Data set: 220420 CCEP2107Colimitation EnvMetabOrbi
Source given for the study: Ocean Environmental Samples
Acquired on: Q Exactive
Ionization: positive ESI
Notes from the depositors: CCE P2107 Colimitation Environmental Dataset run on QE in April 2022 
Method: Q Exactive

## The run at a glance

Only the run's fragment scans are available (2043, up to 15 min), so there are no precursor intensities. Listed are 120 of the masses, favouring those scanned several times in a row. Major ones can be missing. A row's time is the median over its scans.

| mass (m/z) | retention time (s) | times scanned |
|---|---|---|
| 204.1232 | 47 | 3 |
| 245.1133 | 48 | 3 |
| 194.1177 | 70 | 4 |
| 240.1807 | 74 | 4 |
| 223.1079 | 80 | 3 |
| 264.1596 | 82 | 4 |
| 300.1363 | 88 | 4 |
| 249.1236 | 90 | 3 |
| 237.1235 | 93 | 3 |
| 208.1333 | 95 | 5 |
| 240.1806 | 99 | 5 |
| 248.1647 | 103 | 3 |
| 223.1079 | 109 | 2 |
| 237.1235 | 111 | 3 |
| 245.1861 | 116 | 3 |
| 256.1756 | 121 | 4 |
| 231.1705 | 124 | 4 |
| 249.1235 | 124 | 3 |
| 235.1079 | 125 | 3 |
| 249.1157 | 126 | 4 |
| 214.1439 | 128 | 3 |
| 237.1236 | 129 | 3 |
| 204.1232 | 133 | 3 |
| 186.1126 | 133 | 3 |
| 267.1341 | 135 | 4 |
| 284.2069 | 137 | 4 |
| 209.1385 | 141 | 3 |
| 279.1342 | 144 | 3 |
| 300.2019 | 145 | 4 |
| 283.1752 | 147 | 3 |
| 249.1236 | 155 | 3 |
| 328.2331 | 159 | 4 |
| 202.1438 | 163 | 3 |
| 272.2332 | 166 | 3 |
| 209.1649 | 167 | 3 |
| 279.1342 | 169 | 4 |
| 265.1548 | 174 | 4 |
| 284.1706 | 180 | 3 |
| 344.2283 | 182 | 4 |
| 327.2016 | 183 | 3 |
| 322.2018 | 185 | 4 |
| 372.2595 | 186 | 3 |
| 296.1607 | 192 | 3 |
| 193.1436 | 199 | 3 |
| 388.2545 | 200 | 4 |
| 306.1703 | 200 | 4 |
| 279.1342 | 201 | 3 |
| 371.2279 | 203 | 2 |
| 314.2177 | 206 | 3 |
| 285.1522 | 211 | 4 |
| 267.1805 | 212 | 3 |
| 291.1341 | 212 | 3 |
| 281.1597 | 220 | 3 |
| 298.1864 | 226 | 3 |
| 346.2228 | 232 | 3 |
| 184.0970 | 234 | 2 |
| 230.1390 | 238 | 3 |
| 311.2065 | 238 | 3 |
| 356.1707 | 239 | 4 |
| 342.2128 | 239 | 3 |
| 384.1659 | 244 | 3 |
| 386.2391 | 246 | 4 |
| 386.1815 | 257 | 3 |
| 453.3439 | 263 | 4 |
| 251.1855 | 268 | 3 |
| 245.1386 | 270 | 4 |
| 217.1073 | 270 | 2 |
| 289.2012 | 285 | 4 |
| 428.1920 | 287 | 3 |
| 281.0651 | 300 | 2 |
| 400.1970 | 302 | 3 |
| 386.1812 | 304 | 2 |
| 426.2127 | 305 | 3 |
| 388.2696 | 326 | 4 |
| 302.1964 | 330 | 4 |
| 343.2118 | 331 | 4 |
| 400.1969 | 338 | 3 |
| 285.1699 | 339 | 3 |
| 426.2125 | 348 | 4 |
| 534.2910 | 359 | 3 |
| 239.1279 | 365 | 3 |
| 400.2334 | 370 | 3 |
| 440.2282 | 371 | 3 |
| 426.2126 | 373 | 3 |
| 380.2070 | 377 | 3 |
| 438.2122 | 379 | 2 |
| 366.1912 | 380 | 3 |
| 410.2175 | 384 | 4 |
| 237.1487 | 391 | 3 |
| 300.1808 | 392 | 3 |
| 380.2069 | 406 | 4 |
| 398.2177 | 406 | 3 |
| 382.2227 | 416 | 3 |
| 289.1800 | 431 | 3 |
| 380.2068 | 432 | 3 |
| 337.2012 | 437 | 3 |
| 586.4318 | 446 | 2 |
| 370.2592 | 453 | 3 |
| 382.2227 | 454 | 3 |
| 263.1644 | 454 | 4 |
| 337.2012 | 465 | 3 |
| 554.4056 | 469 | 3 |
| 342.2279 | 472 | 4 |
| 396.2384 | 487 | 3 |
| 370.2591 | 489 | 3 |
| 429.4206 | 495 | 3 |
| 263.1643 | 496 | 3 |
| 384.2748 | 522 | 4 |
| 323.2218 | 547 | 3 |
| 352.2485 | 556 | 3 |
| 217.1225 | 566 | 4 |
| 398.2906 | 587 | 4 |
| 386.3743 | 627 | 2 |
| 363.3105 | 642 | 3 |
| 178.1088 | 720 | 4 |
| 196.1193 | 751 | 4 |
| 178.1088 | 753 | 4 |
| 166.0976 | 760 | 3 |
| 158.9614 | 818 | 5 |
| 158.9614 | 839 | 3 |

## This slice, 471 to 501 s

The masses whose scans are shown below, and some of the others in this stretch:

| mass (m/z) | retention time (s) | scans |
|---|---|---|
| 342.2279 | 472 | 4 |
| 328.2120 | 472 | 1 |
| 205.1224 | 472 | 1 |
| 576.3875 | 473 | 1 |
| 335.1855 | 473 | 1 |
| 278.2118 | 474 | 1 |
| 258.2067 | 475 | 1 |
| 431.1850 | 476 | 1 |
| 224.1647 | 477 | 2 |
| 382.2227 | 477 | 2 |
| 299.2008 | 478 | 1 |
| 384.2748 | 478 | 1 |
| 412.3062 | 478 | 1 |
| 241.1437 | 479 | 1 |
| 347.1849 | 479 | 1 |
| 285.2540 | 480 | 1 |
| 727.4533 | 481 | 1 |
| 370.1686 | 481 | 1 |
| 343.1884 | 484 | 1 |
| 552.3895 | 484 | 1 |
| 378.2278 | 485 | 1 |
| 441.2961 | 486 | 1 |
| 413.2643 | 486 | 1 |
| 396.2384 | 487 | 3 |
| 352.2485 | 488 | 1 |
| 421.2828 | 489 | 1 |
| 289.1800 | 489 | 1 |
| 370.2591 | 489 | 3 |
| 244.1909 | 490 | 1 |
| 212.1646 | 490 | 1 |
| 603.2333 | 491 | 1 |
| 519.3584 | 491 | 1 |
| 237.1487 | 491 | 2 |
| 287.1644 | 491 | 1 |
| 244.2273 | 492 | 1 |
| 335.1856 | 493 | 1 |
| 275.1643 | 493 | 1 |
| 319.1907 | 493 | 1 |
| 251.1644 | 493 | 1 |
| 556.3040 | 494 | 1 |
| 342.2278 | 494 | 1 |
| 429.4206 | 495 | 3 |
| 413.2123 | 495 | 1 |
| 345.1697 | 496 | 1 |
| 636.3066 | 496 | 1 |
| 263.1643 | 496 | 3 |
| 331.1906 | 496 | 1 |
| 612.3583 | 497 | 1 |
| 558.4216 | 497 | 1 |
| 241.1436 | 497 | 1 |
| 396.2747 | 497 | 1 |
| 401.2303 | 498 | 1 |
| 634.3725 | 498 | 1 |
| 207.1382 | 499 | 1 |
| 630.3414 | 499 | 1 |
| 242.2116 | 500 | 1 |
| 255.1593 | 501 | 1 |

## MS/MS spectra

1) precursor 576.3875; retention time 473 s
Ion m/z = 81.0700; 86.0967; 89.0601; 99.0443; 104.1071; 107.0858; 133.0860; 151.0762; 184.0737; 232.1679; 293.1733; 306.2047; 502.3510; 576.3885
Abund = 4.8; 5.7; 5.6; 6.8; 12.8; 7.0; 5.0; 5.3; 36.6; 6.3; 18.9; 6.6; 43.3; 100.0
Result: Formula candidates: C31H55NNaO7+ 0.16. By mass alone: 107.0858 C8H11+, 104.1071 C5H14NO+, 99.0443 C5H7O2+, 89.0601 C4H9O2+, 86.0967 C5H12N+, 81.0700 C6H9+.

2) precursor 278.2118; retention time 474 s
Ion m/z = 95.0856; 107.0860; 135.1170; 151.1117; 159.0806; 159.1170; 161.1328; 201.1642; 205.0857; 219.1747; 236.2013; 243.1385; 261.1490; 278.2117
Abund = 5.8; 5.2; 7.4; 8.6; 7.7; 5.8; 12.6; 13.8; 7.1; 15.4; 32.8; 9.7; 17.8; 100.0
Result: Ion C17H28NO2+, likely [M+H]+ of C17H27NO2; structure open. (p = 0.89).
Fragment ions: 95.0856 C7H11+ (C10H17NO2 lost) | 107.0860 C8H11+ (C9H17NO2 lost) | 135.1170 C10H15+ (C7H13NO2 lost) | 151.1117 C10H15O+ (C7H13NO lost) | 159.1170 C12H15+ (C5H13NO2 lost) | 161.1328 C12H17+ (C5H11NO2 lost) | 201.1642 C15H21+ (C2H7NO2 lost) | 219.1747 C15H23O+ (C2H5NO lost) | 236.2013 C15H26NO+ (C2H2O lost) | 278.2117 precursor

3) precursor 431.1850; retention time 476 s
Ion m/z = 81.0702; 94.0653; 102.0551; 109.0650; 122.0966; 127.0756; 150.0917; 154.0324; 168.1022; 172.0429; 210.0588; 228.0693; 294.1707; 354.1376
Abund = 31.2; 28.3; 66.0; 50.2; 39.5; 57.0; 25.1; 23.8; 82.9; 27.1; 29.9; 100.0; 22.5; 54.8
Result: Ion formula probably C19H31N2O7S+. (p = 0.64).
Fragment ions: 81.0702 C6H9+ | 94.0653 C6H8N+ | 102.0551 C4H8NO2+ | 109.0650 C7H9O+ | 122.0966 C8H12N+ | 127.0756 C7H11O2+ | 150.0917 C9H12NO+ | 154.0324 C7H8NOS+ | 168.1022 C9H14NO2+ | 172.0429 C7H10NO2S+ | 210.0588 C10H12NO2S+ | 228.0693 C10H14NO3S+ | 294.1707 C16H24NO4+ (C3H7NO3S lost) | 354.1376 C17H24NO5S+ (C2H7NO2 lost)

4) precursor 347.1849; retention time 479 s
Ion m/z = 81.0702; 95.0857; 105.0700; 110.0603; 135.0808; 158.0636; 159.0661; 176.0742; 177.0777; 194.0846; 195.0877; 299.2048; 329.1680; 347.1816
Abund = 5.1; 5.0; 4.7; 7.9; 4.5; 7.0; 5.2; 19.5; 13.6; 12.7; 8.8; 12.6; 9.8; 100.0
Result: By mass alone: 135.0808 C9H11O+, 110.0603 C6H8NO+, 105.0700 C8H9+, 95.0857 C7H11+, 81.0702 C6H9+.

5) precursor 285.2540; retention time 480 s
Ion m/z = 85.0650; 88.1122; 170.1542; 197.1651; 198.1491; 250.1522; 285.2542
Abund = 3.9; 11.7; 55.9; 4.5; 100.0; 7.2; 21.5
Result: Tentatively N,N'-dipentylhexanediamide, CCCCCNC(=O)CCCCC(=O)NCCCCC (C16H32N2O2, [M+H]+). (p = 0.59). Class: Fatty Acyls.
Structure candidates for C16H32N2O2 [M+H]+, most likely first: N,N'-dipentylhexanediamide, CCCCCNC(=O)CCCCC(=O)NCCCCC, p=59% | N,N'-bis(3-methylbutyl)hexanediamide, CC(C)CCNC(=O)CCCCC(=O)NCCC(C)C, p=6% | none of these, p=35%
Fragment ions: 88.1122 C5H14N+ (C11H19NO2 lost) | 170.1542 C10H20NO+ (C6H13NO lost) | 197.1651 C11H21N2O+ (C5H12O lost) | 198.1491 C11H20NO2+ (C5H13N lost) | 285.2542 precursor

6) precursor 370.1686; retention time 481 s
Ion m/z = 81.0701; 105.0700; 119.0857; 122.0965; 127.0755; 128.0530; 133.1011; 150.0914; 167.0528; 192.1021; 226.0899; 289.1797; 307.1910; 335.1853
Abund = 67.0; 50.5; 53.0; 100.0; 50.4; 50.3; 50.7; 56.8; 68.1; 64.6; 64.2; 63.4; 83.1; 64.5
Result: Ion C18H28NO5S+, likely [M+H]+ of C18H27NO5S; structure open. (p = 0.72).
Fragment ions: 81.0701 C6H9+ | 105.0700 C8H9+ | 119.0857 C9H11+ | 122.0965 C8H12N+ | 127.0755 C7H11O2+ | 128.0530 C6H10NS+ | 150.0914 C9H12NO+ | 167.0528 C9H11OS+ | 192.1021 C11H14NO2+ (C7H14O3S lost) | 226.0899 C11H16NO2S+ (C7H12O3 lost) | 289.1797 C18H25O3+ (H3NO2S lost) | 307.1910 C18H27O4+ (HNOS lost)

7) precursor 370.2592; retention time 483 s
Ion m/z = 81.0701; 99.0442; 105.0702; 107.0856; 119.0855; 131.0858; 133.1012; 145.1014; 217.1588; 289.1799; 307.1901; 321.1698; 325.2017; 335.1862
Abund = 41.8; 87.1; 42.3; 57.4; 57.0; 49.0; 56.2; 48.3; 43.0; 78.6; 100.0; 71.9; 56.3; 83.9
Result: Ion C20H36NO5+, likely [M+NH4]+ of C20H32O5; structure open. (p = 0.77).
Fragment ions: 81.0701 C6H9+ | 99.0442 C5H7O2+ | 105.0702 C8H9+ | 107.0856 C8H11+ | 119.0855 C9H11+ | 131.0858 C10H11+ | 145.1014 C11H13+ | 289.1799 C18H25O3+ | 307.1901 C18H27O4+ | 325.2017 C18H29O5+ (C2H7N lost)

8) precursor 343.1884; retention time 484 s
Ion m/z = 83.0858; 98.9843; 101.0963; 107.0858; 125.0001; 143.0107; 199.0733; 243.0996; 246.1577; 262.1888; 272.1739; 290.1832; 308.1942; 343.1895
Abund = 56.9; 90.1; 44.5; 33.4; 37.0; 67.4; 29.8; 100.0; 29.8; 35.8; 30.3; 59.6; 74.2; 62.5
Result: Ion formula probably C19H28NaO4+. (p = 0.56).
Fragment ions: 83.0858 C6H11+ | 101.0963 C6H13O+ | 107.0858 C8H11+ | 143.0107 C7H4NaO2+ | 199.0733 C11H12NaO2+ (C8H16O2 lost) | 243.0996 C13H16NaO3+ (C6H12O lost) | 343.1895 precursor

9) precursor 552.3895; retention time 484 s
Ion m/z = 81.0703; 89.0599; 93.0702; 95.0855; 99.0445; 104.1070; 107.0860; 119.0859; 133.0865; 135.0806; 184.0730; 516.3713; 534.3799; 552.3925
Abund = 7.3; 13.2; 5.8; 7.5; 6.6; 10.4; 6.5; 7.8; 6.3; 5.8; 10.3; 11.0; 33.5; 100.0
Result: Losses from the precursor: H2O to 534.3799. By mass alone: 135.0806 C9H11O+, 119.0859 C9H11+, 107.0860 C8H11+, 104.1070 C5H14NO+, 99.0445 C5H7O2+, 95.0855 C7H11+, 93.0702 C7H9+, 89.0599 C4H9O2+, 81.0703 C6H9+.

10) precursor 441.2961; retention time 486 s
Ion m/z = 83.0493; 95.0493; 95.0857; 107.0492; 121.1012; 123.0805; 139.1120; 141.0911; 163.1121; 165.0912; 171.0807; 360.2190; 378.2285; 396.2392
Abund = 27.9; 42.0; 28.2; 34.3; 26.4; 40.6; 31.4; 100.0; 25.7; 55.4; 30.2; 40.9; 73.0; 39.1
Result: Formula candidates: C23H41N2O6+ 0.66. If C23H41N2O6+: fragments: 396.2392 C21H34NO6+, 378.2285 C21H32NO5+, 171.0807 C12H11O+, 165.0912 C10H13O2+, 163.1121 C11H15O+, 141.0911 C8H13O2+, 139.1120 C9H15O+, 123.0805 C8H11O+, 107.0492 C7H7O+, 95.0857 C7H11+, 95.0493 C6H7O+, 83.0493 C5H7O+. Losses from the precursor: C2H7N to 396.2392.

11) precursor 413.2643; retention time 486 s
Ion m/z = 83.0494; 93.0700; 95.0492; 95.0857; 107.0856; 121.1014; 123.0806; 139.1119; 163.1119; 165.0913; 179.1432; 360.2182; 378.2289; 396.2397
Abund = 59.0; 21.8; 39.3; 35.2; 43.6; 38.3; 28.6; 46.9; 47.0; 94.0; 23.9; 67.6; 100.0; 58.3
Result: The ion is C21H37N2O6+. (p = 0.97).
Fragment ions: 83.0494 C5H7O+ | 93.0700 C7H9+ | 95.0492 C6H7O+ | 95.0857 C7H11+ | 107.0856 C8H11+ | 123.0806 C8H11O+ | 139.1119 C9H15O+ | 163.1119 C11H15O+ | 165.0913 C10H13O2+ | 179.1432 C12H19O+ | 360.2182 C21H30NO4+ (2 H2O + NH3 lost) | 378.2289 C21H32NO5+ (H2O + NH3 lost) | 396.2397 C21H34NO6+ (NH3 lost)

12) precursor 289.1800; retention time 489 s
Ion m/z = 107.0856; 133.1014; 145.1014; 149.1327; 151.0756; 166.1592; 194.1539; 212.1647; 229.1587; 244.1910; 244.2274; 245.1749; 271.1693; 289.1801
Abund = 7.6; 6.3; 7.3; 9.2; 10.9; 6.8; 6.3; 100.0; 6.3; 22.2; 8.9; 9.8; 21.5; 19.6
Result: The ion is C18H25O3+. Some main peaks are unassigned, so the spectrum may be mixed.

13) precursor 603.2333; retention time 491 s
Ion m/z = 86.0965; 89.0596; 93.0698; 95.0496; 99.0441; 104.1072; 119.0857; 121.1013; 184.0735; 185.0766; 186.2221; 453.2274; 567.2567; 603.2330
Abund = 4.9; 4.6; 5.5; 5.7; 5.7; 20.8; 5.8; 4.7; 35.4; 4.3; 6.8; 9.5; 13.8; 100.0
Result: Losses from the precursor: HCl to 567.2567. By mass alone: 119.0857 C9H11+, 104.1072 C5H14NO+, 99.0441 C5H7O2+, 95.0496 C6H7O+, 93.0698 C7H9+, 89.0596 C4H9O2+, 86.0965 C5H12N+.

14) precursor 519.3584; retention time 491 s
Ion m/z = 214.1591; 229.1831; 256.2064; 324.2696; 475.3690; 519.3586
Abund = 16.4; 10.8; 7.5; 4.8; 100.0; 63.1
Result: Ion C33H47N2O3+, likely [M+H]+ of C33H46N2O3; structure open. (p = 0.72).
Fragment ions: 214.1591 C15H20N+ | 229.1831 C16H23N+• | 256.2064 C18H26N+ | 324.2696 C23H34N+ (C10H13NO3 lost) | 475.3690 C32H47N2O+ (CO2 lost) | 519.3586 precursor

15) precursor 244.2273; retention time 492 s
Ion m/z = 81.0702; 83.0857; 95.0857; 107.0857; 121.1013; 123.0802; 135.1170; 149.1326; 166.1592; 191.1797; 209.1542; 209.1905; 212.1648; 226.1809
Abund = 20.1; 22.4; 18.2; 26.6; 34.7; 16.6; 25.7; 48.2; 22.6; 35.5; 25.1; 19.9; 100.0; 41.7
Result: The ion is C14H30NO2+. (p = 0.97).
Fragment ions: 81.0702 C6H9+ | 83.0857 C6H11+ (C8H19NO2 lost) | 95.0857 C7H11+ | 107.0857 C8H11+ | 123.0802 C8H11O+ | 149.1326 C11H17+ | 166.1592 C11H20N+ | 191.1797 C14H23+ (2 H2O + NH3 lost) | 209.1905 C14H25O+ (H2O + NH3 lost)

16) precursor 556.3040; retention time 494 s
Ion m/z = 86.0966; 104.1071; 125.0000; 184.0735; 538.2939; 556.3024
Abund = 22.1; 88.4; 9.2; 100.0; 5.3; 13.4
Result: Ion C28H47NO8P+, likely [M+H]+ of C28H46NO8P; structure open. (p = 0.74). Class: Glycerophospholipids.
Fragment ions: 86.0966 C5H12N+ | 104.1071 C5H14NO+ | 125.0000 C2H6O4P+ | 184.0735 C5H15NO4P+ | 538.2939 C28H45NO7P+ (H2O lost) | 556.3024 precursor

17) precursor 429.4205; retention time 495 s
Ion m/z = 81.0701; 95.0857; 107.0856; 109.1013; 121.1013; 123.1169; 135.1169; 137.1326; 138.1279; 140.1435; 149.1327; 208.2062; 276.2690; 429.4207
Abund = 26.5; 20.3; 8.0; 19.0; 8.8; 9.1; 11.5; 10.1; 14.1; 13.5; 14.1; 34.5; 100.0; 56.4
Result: [M+H]+ of C29H52N2; a weak lead is CC(C)=CCNCCCCN(CC=C(C)C)CC1C(C)=CCC2C(C)(C)CCCC12C or something close to it. (p = 0.51).
Structure candidates for C29H52N2 [M+H]+, most likely first: CC(C)=CCNCCCCN(CC=C(C)C)CC1C(C)=CCC2C(C)(C)CCCC12C, p=19% | CC(C)=CCCC(C)=CCCC(C)=CCNCCCCNCC=C(C)CCC=C(C)C (in silico), p=10% | none of these, p=71%
Fragment ions: 81.0701 C6H9+ | 95.0857 C7H11+ | 107.0856 C8H11+ | 109.1013 C8H13+ | 123.1169 C9H15+ | 135.1169 C10H15+ | 137.1326 C10H17+ | 138.1279 C9H16N+ | 140.1435 C9H18N+ | 149.1327 C11H17+ | 208.2062 C14H26N+ | 276.2690 C19H34N+ (C10H19N lost) | 429.4207 precursor

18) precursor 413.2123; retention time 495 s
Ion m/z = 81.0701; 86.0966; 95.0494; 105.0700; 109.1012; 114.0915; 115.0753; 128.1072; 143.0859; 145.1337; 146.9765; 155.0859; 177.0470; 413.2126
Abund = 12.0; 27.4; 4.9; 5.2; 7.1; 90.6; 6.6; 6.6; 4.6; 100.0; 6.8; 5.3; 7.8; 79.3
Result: By mass alone: 155.0859 C12H11+, 145.1337 C7H17N2O+, 128.1072 C7H14NO+, 115.0753 C6H11O2+, 114.0915 C6H12NO+, 109.1012 C8H13+, 105.0700 C8H9+, 86.0966 C5H12N+, 81.0701 C6H9+.

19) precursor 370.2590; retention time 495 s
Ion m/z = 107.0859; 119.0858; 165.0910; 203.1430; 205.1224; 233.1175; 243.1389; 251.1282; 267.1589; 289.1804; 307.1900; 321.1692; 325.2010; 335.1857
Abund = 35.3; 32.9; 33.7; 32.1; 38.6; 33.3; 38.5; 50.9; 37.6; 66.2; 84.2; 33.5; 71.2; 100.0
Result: Ion C20H36NO5+, likely [M+NH4]+ of C20H32O5; structure open. (p = 0.81).
Fragment ions: 107.0859 C8H11+ | 119.0858 C9H11+ | 165.0910 C10H13O2+ | 203.1430 C14H19O+ | 267.1589 C15H23O4+ (C5H13NO lost) | 289.1804 C18H25O3+ | 307.1900 C18H27O4+ | 325.2010 C18H29O5+ (C2H7N lost)

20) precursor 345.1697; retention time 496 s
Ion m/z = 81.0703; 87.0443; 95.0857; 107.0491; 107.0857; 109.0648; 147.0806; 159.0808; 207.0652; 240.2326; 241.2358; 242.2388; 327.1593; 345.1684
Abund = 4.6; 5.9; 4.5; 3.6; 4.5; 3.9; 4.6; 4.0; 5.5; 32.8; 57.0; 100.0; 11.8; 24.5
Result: Losses from the precursor: H2O to 327.1593. By mass alone: 87.0443 C4H7O2+.

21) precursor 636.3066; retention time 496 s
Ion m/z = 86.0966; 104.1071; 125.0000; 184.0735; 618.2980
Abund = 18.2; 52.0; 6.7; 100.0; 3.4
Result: By mass alone: 104.1071 C5H14NO+, 86.0966 C5H12N+.

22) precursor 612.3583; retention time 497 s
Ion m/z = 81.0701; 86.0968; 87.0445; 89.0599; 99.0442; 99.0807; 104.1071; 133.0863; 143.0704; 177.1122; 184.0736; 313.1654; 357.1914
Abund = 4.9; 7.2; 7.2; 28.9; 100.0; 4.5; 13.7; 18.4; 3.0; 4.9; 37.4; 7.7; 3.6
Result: Formula candidates: C32H54NO8S+ 0.13. By mass alone: 104.1071 C5H14NO+, 99.0442 C5H7O2+, 89.0599 C4H9O2+, 87.0445 C4H7O2+, 86.0968 C5H12N+.

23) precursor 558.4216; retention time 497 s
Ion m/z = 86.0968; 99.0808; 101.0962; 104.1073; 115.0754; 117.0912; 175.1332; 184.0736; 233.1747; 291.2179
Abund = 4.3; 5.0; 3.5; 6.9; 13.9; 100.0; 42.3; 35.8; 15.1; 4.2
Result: By mass alone: 117.0912 C6H13O2+, 115.0754 C6H11O2+, 104.1073 C5H14NO+.

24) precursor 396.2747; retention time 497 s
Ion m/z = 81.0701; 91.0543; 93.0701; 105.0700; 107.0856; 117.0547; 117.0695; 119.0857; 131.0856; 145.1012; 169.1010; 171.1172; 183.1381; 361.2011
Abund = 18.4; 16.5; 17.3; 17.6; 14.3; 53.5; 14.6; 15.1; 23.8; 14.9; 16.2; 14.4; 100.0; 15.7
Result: Ion C22H38NO5+, likely [M+NH4]+ of C22H34O5; structure open. (p = 0.84).
Fragment ions: 81.0701 C6H9+ | 91.0543 C7H7+ | 93.0701 C7H9+ | 105.0700 C8H9+ | 107.0856 C8H11+ | 117.0547 C5H9O3+ | 117.0695 C9H9+ | 119.0857 C9H11+ | 131.0856 C10H11+ | 145.1012 C11H13+ | 169.1010 C13H13+ | 171.1172 C13H15+ | 183.1381 C11H19O2+

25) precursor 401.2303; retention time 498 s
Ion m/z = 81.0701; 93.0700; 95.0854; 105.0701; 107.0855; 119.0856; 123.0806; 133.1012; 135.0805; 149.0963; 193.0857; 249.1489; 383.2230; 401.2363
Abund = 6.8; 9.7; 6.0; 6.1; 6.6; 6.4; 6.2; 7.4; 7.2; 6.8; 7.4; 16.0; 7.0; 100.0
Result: Elutes with scan 24, and together they fit one molecule, C22H34O5, as [M+NH4]+ there and [M+Na]+ here. From this scan alone: By mass alone: 149.0963 C10H13O+, 135.0805 C9H11O+, 123.0806 C8H11O+, 119.0856 C9H11+, 107.0855 C8H11+, 105.0701 C8H9+, 95.0854 C7H11+, 93.0700 C7H9+, 81.0701 C6H9+.

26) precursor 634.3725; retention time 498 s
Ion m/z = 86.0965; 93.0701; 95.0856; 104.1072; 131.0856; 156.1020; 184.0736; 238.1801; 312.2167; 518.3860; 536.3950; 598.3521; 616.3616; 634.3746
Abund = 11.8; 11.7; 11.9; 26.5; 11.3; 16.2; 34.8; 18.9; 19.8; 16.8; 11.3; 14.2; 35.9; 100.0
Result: Formula candidates: C33H57KNO8+ 0.31. Losses from the precursor: H2O to 616.3616, 2 H2O to 598.3521, H3PO4 to 536.3950. By mass alone: 156.1020 C8H14NO2+, 131.0856 C10H11+, 104.1072 C5H14NO+, 95.0856 C7H11+, 93.0701 C7H9+, 86.0965 C5H12N+.

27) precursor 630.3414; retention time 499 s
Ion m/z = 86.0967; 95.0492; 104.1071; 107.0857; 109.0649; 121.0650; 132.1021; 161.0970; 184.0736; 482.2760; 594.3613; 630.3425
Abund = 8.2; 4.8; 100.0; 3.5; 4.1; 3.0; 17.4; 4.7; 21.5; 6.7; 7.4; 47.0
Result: Formula candidates: C31H53NO10P+ 0.11. By mass alone: 132.1021 C6H14NO2+, 104.1071 C5H14NO+, 86.0967 C5H12N+.

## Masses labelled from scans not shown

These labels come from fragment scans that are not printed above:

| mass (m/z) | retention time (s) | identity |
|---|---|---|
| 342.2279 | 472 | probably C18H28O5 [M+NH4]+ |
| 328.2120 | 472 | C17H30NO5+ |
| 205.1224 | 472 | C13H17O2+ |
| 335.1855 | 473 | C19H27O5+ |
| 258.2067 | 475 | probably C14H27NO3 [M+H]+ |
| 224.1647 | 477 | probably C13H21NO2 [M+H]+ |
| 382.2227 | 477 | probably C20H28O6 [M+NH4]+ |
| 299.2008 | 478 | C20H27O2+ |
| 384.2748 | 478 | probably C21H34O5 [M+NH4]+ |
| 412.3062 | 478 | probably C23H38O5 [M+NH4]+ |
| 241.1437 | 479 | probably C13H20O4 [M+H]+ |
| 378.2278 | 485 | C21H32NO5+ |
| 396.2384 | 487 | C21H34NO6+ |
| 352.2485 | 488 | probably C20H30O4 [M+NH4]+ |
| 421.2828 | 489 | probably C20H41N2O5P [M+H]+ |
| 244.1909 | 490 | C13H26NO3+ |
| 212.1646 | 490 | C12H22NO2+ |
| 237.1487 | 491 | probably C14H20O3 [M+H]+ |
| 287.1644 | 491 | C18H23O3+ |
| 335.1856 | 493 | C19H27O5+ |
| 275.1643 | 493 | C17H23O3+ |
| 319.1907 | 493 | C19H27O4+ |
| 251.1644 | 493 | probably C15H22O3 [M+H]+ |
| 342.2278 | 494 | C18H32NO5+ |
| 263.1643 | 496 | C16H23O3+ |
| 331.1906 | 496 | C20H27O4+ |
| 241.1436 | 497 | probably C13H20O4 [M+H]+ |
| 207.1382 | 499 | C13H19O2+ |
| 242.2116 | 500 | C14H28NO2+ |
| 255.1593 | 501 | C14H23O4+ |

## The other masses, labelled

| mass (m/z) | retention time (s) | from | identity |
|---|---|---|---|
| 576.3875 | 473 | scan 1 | unknown |
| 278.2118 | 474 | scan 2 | probably C17H27NO2 [M+H]+ |
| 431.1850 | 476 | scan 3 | tentatively C19H31N2O7S+ |
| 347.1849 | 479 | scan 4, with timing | probably [M+H-H2O]+ of the molecule that gives 382.2227 (C20H28O6) |
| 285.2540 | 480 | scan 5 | tentatively N,N'-dipentylhexanediamide, C16H32N2O2 [M+H]+, usually a lab contaminant |
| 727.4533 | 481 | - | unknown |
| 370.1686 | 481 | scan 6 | probably C18H27NO5S [M+H]+ |
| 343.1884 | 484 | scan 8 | tentatively C19H28NaO4+ |
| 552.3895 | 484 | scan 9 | unknown |
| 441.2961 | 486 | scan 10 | unknown |
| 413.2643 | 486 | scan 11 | C21H37N2O6+ |
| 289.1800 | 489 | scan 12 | probably C18H25O3+ (the spectrum may be mixed) |
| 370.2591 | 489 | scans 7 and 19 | probably C20H32O5 [M+NH4]+ |
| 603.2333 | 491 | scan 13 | unknown |
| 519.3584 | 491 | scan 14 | probably C33H46N2O3 [M+H]+ |
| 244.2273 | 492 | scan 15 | C14H30NO2+ |
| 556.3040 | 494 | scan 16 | probably C28H46NO8P [M+H]+ |
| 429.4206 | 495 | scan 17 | tentatively CC(C)=CCNCCCCN(CC=C(C)C)CC1C(C)=CCC2C(C)(C)CCCC12C or an isomer, C29H52N2 [M+H]+ |
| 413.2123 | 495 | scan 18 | unknown |
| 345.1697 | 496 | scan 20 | unknown |
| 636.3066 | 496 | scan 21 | unknown |
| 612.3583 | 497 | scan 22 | unknown |
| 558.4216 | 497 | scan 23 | unknown |
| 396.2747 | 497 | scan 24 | probably C22H34O5 [M+NH4]+ |
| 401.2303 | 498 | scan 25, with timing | probably [M+Na]+ of the molecule that gives 396.2747 (C22H34O5) |
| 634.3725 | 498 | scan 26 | unknown |
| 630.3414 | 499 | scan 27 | unknown |

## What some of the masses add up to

- At 477 s, 2 masses probably come from one molecule, C20H28O6: 382.2227 [M+NH4]+ and 347.1849 [M+H-H2O]+.
- At 497 s, 2 masses probably come from one molecule, C22H34O5: 396.2747 [M+NH4]+ and 401.2303 [M+Na]+.